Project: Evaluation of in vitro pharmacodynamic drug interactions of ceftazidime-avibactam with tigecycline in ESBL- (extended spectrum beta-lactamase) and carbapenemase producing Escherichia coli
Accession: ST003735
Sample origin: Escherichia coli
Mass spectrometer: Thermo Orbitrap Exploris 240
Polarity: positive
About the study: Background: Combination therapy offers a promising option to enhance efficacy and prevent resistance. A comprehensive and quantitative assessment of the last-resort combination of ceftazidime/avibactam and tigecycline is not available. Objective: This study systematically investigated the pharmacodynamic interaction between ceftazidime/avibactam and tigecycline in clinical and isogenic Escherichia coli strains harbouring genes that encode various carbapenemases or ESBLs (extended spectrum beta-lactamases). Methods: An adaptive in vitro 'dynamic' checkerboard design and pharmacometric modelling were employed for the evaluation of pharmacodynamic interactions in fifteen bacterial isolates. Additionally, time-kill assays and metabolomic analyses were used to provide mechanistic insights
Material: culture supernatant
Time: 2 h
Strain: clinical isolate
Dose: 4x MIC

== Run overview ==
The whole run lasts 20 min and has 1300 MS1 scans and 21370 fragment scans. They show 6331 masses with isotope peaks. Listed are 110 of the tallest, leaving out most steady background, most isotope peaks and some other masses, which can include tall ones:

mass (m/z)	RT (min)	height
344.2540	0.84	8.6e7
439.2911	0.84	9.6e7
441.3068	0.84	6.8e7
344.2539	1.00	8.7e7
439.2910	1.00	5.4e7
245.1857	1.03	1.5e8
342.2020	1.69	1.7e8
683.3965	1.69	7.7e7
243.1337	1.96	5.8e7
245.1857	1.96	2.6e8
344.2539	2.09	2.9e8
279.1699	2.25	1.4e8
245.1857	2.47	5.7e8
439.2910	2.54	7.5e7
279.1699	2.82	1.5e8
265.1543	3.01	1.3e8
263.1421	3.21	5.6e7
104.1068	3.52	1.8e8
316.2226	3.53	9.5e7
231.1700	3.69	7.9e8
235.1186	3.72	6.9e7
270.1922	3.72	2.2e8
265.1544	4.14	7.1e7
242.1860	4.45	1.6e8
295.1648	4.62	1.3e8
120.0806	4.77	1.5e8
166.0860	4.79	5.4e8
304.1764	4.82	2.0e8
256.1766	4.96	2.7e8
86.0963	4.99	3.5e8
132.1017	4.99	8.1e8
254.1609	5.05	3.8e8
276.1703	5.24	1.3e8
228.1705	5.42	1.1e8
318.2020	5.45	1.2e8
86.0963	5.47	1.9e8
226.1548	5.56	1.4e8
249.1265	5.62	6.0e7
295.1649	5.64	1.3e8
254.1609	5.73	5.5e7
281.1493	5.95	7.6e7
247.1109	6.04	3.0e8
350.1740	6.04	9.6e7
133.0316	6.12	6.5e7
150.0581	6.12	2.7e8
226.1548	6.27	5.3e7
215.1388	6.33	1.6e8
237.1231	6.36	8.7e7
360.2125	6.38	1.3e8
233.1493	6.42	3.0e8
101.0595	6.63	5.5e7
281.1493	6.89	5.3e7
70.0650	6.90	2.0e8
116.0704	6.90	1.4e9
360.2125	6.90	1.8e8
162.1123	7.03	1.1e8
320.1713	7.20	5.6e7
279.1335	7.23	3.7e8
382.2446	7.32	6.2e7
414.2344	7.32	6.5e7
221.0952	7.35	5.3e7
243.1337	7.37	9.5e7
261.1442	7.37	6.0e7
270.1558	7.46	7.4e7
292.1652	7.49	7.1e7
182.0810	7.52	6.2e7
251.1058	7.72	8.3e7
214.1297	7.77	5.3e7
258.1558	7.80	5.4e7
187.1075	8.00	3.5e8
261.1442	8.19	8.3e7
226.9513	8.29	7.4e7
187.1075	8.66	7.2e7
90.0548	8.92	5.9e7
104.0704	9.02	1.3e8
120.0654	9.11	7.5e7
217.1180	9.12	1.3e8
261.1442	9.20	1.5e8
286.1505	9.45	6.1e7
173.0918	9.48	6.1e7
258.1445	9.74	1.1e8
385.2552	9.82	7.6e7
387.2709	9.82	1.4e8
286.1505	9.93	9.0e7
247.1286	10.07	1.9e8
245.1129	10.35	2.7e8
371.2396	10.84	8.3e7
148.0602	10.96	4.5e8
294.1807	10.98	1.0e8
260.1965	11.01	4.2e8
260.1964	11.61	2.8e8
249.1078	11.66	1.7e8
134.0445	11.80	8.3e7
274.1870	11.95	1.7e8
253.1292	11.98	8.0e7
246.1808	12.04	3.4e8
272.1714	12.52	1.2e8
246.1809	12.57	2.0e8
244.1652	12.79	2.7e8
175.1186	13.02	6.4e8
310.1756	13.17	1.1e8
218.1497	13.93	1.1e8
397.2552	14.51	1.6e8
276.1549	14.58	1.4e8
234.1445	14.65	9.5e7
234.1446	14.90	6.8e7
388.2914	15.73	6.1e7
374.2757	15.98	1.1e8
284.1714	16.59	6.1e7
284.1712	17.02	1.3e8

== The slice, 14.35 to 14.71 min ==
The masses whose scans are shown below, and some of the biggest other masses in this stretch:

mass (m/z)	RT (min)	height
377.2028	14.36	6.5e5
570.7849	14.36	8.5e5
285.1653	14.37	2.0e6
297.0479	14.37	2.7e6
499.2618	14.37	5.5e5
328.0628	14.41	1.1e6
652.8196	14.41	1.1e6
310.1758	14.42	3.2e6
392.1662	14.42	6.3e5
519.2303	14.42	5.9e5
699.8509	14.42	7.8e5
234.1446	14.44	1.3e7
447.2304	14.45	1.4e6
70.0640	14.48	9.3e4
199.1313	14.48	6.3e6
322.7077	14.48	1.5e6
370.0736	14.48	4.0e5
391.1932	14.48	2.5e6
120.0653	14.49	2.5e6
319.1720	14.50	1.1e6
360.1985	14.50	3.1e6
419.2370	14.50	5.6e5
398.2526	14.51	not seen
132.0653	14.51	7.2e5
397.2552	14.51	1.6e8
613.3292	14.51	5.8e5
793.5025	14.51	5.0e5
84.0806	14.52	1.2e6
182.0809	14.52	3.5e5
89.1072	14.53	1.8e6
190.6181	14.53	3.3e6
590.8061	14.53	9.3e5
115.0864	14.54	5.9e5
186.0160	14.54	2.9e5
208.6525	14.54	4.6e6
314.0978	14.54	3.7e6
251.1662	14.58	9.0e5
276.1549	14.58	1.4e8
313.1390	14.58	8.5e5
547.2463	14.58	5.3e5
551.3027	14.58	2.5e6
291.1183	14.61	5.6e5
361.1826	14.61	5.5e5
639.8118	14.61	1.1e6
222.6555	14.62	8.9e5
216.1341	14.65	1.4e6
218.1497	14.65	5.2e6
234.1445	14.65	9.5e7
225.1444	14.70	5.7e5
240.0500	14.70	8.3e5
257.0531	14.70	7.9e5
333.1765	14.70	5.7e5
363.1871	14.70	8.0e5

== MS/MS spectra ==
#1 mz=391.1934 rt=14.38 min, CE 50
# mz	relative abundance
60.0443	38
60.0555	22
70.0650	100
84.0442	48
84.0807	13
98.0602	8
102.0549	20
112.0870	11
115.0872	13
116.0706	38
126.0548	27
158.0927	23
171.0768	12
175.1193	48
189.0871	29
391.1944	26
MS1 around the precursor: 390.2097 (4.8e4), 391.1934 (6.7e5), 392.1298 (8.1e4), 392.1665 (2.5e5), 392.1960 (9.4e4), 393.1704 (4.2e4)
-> Likely formula C14H26N6O7 ([M+H]+, ion C14H27N6O7+). Estimated probability 0.99. Likely class: Polypeptides.
Candidates for C14H26N6O7 [M+H]+, with the chance of each:
- Ser-Glu-Arg, NC(N)=NCCCC(NC(=O)C(CCC(=O)O)NC(=O)C(N)CO)C(=O)O: 48%
- Glu-Ser-Arg, NC(N)=NCCCC(NC(=O)C(CO)NC(=O)C(N)CCC(=O)O)C(=O)O: 4%
- not listed: 48%
Fragment ions:
- 60.0443: C2H6NO+
- 70.0650: C4H8N+
- 84.0442: C4H6NO+
- 84.0807: C5H10N+
- 98.0602: C5H8NO+
- 102.0549: C4H8NO2+
- 112.0870: C5H10N3+
- 115.0872: C5H11N2O+
- 116.0706: C5H10NO2+
- 126.0548: C6H8NO2+
- 158.0927: C6H12N3O2+
- 171.0768: C7H11N2O3+
- 175.1193: C6H15N4O2+
- 189.0871: C7H13N2O4+
- 391.1944: precursor

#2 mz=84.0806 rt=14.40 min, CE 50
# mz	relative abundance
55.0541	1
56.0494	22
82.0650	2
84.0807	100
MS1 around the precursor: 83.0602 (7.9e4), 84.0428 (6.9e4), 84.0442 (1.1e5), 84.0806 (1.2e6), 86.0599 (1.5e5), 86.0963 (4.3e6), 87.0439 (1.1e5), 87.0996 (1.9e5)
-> Ion formula C5H10N+; adduct and structure open. Possibly formed in the source. Estimated probability 1.00.
Fragment ions:
- 55.0541: C4H7+
- 56.0494: C3H6N+
- 84.0807: precursor

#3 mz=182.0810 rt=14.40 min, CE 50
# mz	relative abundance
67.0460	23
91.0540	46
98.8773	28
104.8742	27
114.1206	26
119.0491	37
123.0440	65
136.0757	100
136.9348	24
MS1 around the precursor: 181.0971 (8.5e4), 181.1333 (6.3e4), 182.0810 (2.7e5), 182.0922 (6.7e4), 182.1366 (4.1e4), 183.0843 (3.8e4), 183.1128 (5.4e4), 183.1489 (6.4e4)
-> Tentatively Tyrosine, NC(Cc1ccc(O)cc1)C(=O)O (C9H11NO3, [M+H]+). Estimated probability 0.52.
Candidates for C9H11NO3 [M+H]+, with the chance of each:
- Tyrosine, NC(Cc1ccc(O)cc1)C(=O)O: 52%
- 3-Hydroxyphenylalanine, NC(Cc1cccc(O)c1)C(=O)O: 3%
- not listed: 45%
Fragment ions:
- 91.0540: C7H7+
- 119.0491: C8H7O+
- 123.0440: C7H7O2+
- 136.0757: C8H10NO+

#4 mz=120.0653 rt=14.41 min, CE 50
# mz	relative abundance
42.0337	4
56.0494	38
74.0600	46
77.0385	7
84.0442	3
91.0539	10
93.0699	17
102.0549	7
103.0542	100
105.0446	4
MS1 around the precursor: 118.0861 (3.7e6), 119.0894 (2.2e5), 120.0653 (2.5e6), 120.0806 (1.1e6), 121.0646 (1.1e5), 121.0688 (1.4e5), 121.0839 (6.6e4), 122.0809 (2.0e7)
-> Ion formula C4H10NO3+; adduct and structure open.

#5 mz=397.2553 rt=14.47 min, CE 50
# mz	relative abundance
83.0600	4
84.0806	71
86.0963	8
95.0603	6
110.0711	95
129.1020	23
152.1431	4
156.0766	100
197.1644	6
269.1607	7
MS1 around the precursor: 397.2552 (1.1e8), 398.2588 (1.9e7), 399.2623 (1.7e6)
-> Tentatively CC(C)CC(NC(=O)C(Cc1cnc[nH]1)NC(=O)C(N)CCCCN)C(=O)O or a related isomer (C18H32N6O4, [M+H]+). Estimated probability 0.53.
Fragment ions:
- 83.0600: C4H7N2+
- 84.0806: C5H10N+
- 86.0963: C5H12N+
- 95.0603: C5H7N2+
- 110.0711: C5H8N3+
- 129.1020: C6H13N2O+
- 156.0766: C6H10N3O2+
- 197.1644: C11H21N2O+
- 269.1607: C12H21N4O3+

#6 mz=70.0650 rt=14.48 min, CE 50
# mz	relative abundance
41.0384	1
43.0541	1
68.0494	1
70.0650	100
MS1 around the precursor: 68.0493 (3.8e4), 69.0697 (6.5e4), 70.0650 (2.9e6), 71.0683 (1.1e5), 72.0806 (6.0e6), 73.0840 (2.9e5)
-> Ion formula C4H8N+; adduct and structure open. Possibly formed in the source. Estimated probability 0.99.
Fragment ions:
- 41.0384: C3H5+
- 43.0541: C3H7+
- 70.0650: precursor

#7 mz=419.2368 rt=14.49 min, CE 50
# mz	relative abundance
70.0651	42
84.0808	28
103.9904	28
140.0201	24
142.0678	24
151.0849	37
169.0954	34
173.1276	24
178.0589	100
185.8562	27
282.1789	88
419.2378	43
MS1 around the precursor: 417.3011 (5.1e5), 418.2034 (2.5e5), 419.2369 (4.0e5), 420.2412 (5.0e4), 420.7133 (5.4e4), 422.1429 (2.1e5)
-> Elutes with scan 5, and the two masses fit one molecule, C18H32N6O4, as [M+H]+ there and [M+Na]+ here. That would make the ion C18H32N6NaO4+.
Candidates for C18H32N6O4 [M+Na]+, with the chance of each:
- CCC(C)C(NC(=O)C(N)CCCCN)C(=O)NC(Cc1cnc[nH]1)C(=O)O: 7%
- CC(C)CC(N)C(=O)NC(CCCCN)C(=O)NC(Cc1cnc[nH]1)C(=O)O: 4%
- CC(C)CC(NC(=O)C(N)CCCCN)C(=O)NC(Cc1cnc[nH]1)C(=O)O: 3%
- not listed: 86%
Fragment ions:
- 70.0651: C4H8N+
- 84.0808: C5H10N+
- 169.0954: C6H14N2NaO2+
- 173.1276: C8H17N2O2+
- 178.0589: C6H9N3NaO2+
- 282.1789: C12H25N3NaO3+
- 419.2378: precursor

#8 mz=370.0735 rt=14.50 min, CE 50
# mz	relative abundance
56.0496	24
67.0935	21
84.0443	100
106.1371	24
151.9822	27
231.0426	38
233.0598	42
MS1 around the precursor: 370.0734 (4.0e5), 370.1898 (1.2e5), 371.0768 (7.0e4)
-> By mass alone: 84.0443 C4H6NO+, 56.0496 C3H6N+. Candidate ion formulas, none certain: C21H13N3O2P+, score 0.13.

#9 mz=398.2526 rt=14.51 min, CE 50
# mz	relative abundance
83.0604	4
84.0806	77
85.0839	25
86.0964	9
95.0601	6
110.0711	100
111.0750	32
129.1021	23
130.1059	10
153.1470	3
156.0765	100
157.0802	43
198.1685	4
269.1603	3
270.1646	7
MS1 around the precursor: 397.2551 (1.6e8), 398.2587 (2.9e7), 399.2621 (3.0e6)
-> By mass alone: 156.0765 C6H10N3O2+, 129.1021 C6H13N2O+, 110.0711 C5H8N3+, 95.0601 C5H7N2+, 86.0964 C5H12N+, 84.0806 C5H10N+.

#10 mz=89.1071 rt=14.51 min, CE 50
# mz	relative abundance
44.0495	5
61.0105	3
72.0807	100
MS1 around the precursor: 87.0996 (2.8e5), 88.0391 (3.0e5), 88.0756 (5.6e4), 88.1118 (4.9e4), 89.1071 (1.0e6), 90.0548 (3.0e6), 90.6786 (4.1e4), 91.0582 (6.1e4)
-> Tentatively Putrescine, NCCCCN (C4H12N2, [M+H]+). Estimated probability 0.66. Likely class: Organonitrogen compounds.
Candidates for C4H12N2 [M+H]+, with the chance of each:
- Putrescine, NCCCCN: 66%
- N-Ethylethylenediamine, CCNCCN: 11%
- not listed: 23%
Fragment ions:
- 44.0495: C2H6N+
- 72.0807: C4H10N+

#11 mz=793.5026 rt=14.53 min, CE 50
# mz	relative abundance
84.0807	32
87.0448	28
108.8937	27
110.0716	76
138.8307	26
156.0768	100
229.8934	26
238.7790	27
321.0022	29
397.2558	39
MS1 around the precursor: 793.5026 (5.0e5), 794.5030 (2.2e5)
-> Elutes with scan 5, and together they fit one molecule, C18H32N6O4, as [M+H]+ there and [2M+H]+ here. The ion is then C36H65N12O8+.
Fragment ions:
- 84.0807: C5H10N+
- 87.0448: C4H7O2+
- 110.0716: C5H8N3+
- 156.0768: C6H10N3O2+

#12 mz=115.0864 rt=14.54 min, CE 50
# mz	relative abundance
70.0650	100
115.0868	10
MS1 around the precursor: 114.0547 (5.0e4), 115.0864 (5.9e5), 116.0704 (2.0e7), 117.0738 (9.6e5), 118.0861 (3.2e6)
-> Likely formula C5H10N2O ([M+H]+, ion C5H11N2O+). Estimated probability 0.84. Likely class: Carboxylic acids and derivatives.
Fragment ions:
- 70.0650: C4H8N+
- 115.0868: precursor

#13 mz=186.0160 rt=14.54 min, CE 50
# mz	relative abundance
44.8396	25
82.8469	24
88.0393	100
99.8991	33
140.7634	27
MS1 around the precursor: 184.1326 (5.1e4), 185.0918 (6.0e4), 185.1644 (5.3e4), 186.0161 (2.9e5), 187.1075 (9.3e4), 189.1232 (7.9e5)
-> Ion formula C3H9NO6P+; adduct and structure open. This scan alone may not settle the call. Some main peaks are unassigned, so the spectrum may be mixed.

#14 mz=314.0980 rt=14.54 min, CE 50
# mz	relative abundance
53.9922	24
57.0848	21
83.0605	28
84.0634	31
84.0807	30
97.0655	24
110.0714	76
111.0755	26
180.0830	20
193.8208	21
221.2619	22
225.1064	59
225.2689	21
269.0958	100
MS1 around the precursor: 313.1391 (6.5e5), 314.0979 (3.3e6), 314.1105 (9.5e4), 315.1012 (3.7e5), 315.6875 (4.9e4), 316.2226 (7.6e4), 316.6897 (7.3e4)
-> Ion formula C12H16N3O7+; adduct and structure open. This scan alone may not settle the call. Some main peaks are unassigned, so the spectrum may be mixed.

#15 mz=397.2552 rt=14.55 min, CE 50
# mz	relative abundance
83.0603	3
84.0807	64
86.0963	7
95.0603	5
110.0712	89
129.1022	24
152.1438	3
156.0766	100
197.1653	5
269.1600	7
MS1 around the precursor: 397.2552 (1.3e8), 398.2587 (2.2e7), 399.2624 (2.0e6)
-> Tentatively CC(C)CC(NC(=O)C(Cc1cnc[nH]1)NC(=O)C(N)CCCCN)C(=O)O or a related isomer (C18H32N6O4, [M+H]+). Estimated probability 0.53.
Fragment ions:
- 84.0807: C5H10N+
- 86.0963: C5H12N+
- 95.0603: C5H7N2+
- 110.0712: C5H8N3+
- 129.1022: C6H13N2O+
- 156.0766: C6H10N3O2+
- 197.1653: C11H21N2O+
- 269.1600: C12H21N4O3+

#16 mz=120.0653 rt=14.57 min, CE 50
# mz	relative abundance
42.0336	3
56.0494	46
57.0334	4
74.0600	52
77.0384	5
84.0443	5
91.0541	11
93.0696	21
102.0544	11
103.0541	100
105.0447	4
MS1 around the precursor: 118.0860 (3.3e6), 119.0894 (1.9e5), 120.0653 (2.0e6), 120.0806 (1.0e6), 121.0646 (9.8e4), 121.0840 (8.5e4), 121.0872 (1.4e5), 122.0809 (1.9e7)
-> Ion formula C4H10NO3+; adduct and structure open.

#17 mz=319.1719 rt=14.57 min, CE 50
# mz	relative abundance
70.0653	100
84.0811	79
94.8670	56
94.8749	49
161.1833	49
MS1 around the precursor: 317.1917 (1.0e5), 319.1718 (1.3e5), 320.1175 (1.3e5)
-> Likely formula C11H22N6O5 ([M+H]+, ion C11H23N6O5+). This scan alone may not settle the call. Estimated probability 0.93.
Candidates for C11H22N6O5 [M+H]+, with the chance of each:
- Gly-Ser-Arg, NCC(=O)NC(CO)C(=O)NC(CCCN=C(N)N)C(=O)O: 32%
- not listed: 68%
Fragment ions:
- 70.0653: C4H8N+
- 84.0811: C5H10N+

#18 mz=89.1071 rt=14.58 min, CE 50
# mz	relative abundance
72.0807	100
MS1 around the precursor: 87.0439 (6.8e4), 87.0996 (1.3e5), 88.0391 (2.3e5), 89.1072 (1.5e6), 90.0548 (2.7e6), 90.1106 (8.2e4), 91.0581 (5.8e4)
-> Likely formula C4H12N2 ([M+H]+, ion C4H13N2+). This scan alone may not settle the call. Estimated probability 0.78.
Candidates for C4H12N2 [M+H]+, with the chance of each:
- Putrescine, NCCCCN: 33%
- N-Ethylethylenediamine, CCNCCN: 4%
- 1,1-Dimethylethylenediamine, CN(C)CCN: 4%
- not listed: 59%
Fragment ions:
- 72.0807: C4H10N+

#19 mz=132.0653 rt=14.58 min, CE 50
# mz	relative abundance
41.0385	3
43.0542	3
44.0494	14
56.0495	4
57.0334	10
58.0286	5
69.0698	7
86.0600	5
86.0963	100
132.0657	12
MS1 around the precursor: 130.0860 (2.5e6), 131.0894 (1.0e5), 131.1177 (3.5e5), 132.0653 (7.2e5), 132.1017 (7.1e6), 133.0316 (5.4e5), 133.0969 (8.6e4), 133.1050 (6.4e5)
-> Ion formula C5H10NO3+; adduct and structure open. Some main peaks are unassigned, so the spectrum may be mixed. The spectrum may be mixed.

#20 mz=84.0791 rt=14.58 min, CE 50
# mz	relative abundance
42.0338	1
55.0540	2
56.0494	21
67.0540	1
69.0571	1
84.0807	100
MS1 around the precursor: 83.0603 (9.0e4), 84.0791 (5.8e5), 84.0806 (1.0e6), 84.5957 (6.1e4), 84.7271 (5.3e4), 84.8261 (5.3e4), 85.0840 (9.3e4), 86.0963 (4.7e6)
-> Likely formula C5H9N ([M+H]+, ion C5H10N+). Estimated probability 0.87.
Candidates for C5H9N [M+H]+, with the chance of each:
- Pentanenitrile, CCCCC#N: 11%
- 2-ethyl-3-methyl-2H-azirine, CCC1N=C1C: 5%
- 2-Methylbutyronitrile, CCC(C)C#N: 5%
- not listed: 79%
Fragment ions:
- 42.0338: C2H4N+
- 55.0540: C4H7+
- 56.0494: C3H6N+
- 67.0540: C5H7+
- 84.0807: precursor

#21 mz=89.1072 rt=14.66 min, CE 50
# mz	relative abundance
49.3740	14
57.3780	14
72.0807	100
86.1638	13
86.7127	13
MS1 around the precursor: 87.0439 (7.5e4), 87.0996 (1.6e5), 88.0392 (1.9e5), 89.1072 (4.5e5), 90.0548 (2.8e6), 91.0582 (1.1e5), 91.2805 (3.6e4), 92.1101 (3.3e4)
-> Likely formula C4H12N2 ([M+H]+, ion C4H13N2+). This scan alone may not settle the call. Estimated probability 0.81.
Candidates for C4H12N2 [M+H]+, with the chance of each:
- Putrescine, NCCCCN: 32%
- 1,1-Dimethylethylenediamine, CN(C)CCN: 8%
- not listed: 60%
Fragment ions:
- 72.0807: C4H10N+

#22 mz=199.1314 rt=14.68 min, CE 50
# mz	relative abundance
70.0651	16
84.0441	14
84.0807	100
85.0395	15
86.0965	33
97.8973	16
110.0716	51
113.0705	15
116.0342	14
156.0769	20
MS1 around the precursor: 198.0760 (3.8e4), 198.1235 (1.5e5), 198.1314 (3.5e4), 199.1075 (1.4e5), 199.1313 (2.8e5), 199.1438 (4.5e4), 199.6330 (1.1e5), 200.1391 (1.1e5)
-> By mass alone: 156.0769 C6H10N3O2+, 110.0716 C5H8N3+.

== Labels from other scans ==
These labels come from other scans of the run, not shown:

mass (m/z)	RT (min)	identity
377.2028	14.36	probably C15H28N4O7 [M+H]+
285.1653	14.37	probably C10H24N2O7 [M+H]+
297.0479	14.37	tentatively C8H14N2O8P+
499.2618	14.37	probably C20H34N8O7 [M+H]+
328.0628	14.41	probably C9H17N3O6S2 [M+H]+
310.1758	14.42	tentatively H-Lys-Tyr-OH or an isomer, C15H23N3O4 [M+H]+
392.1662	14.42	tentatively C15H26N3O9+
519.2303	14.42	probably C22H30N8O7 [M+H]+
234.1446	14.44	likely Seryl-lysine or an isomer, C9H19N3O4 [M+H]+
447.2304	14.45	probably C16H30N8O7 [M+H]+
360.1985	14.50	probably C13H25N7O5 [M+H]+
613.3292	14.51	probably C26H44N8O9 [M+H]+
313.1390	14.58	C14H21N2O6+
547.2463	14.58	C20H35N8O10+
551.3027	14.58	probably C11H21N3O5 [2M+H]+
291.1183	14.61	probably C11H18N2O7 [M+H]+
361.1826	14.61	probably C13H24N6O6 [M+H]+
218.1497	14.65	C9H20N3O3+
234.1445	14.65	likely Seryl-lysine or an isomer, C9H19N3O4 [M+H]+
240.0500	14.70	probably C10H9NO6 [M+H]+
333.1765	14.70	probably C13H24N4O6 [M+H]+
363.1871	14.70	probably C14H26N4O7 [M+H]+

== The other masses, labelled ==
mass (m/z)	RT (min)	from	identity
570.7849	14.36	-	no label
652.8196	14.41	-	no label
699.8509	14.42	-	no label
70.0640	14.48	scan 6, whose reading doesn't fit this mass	no label
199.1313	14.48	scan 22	no label
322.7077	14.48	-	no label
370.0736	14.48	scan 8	no label
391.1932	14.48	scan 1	probably C14H26N6O7 [M+H]+
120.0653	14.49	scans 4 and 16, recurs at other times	probably C4H10NO3+ (perhaps background, or a peak's tail)
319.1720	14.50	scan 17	probably C11H22N6O5 [M+H]+
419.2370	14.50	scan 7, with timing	probably [M+Na]+ of the molecule that gives 397.2552 (C18H32N6O4)
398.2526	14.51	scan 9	no label
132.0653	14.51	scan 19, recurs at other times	probably C5H10NO3+ (the spectrum may be mixed) (perhaps background, or a peak's tail)
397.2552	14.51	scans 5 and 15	tentatively CC(C)CC(NC(=O)C(Cc1cnc[nH]1)NC(=O)C(N)CCCCN)C(=O)O or an isomer, C18H32N6O4 [M+H]+
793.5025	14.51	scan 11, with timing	probably [2M+H]+ of the molecule that gives 397.2552 (C18H32N6O4)
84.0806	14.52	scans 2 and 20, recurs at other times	probably C5H9N [M+H]+ (perhaps background, or a peak's tail)
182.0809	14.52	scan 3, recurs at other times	tentatively Tyrosine, C9H11NO3 [M+H]+ (perhaps background, or a peak's tail)
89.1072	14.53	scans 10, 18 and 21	tentatively Putrescine, C4H12N2 [M+H]+
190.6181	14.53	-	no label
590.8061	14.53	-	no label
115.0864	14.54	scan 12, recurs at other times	probably C5H10N2O [M+H]+ (perhaps background, or a peak's tail)
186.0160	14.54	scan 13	probably C3H9NO6P+ (the spectrum may be mixed)
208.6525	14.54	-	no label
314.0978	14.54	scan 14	probably C12H16N3O7+ (the spectrum may be mixed)
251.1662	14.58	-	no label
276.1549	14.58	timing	probably [M+H]+ of the molecule that gives 551.3027 (C11H21N3O5)
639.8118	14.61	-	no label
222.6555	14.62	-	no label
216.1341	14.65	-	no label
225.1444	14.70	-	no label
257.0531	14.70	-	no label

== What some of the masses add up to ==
- At 14.51 min, 3 masses probably come from one molecule, tentatively CC(C)CC(NC(=O)C(Cc1cnc[nH]1)NC(=O)C(N)CCCCN)C(=O)O or an isomer (C18H32N6O4): 397.2552 [M+H]+, 419.2370 [M+Na]+ and 793.5025 [2M+H]+.
- At 14.58 min, 2 masses probably come from one molecule, C11H21N3O5: 551.3027 [2M+H]+ and 276.1549 [M+H]+.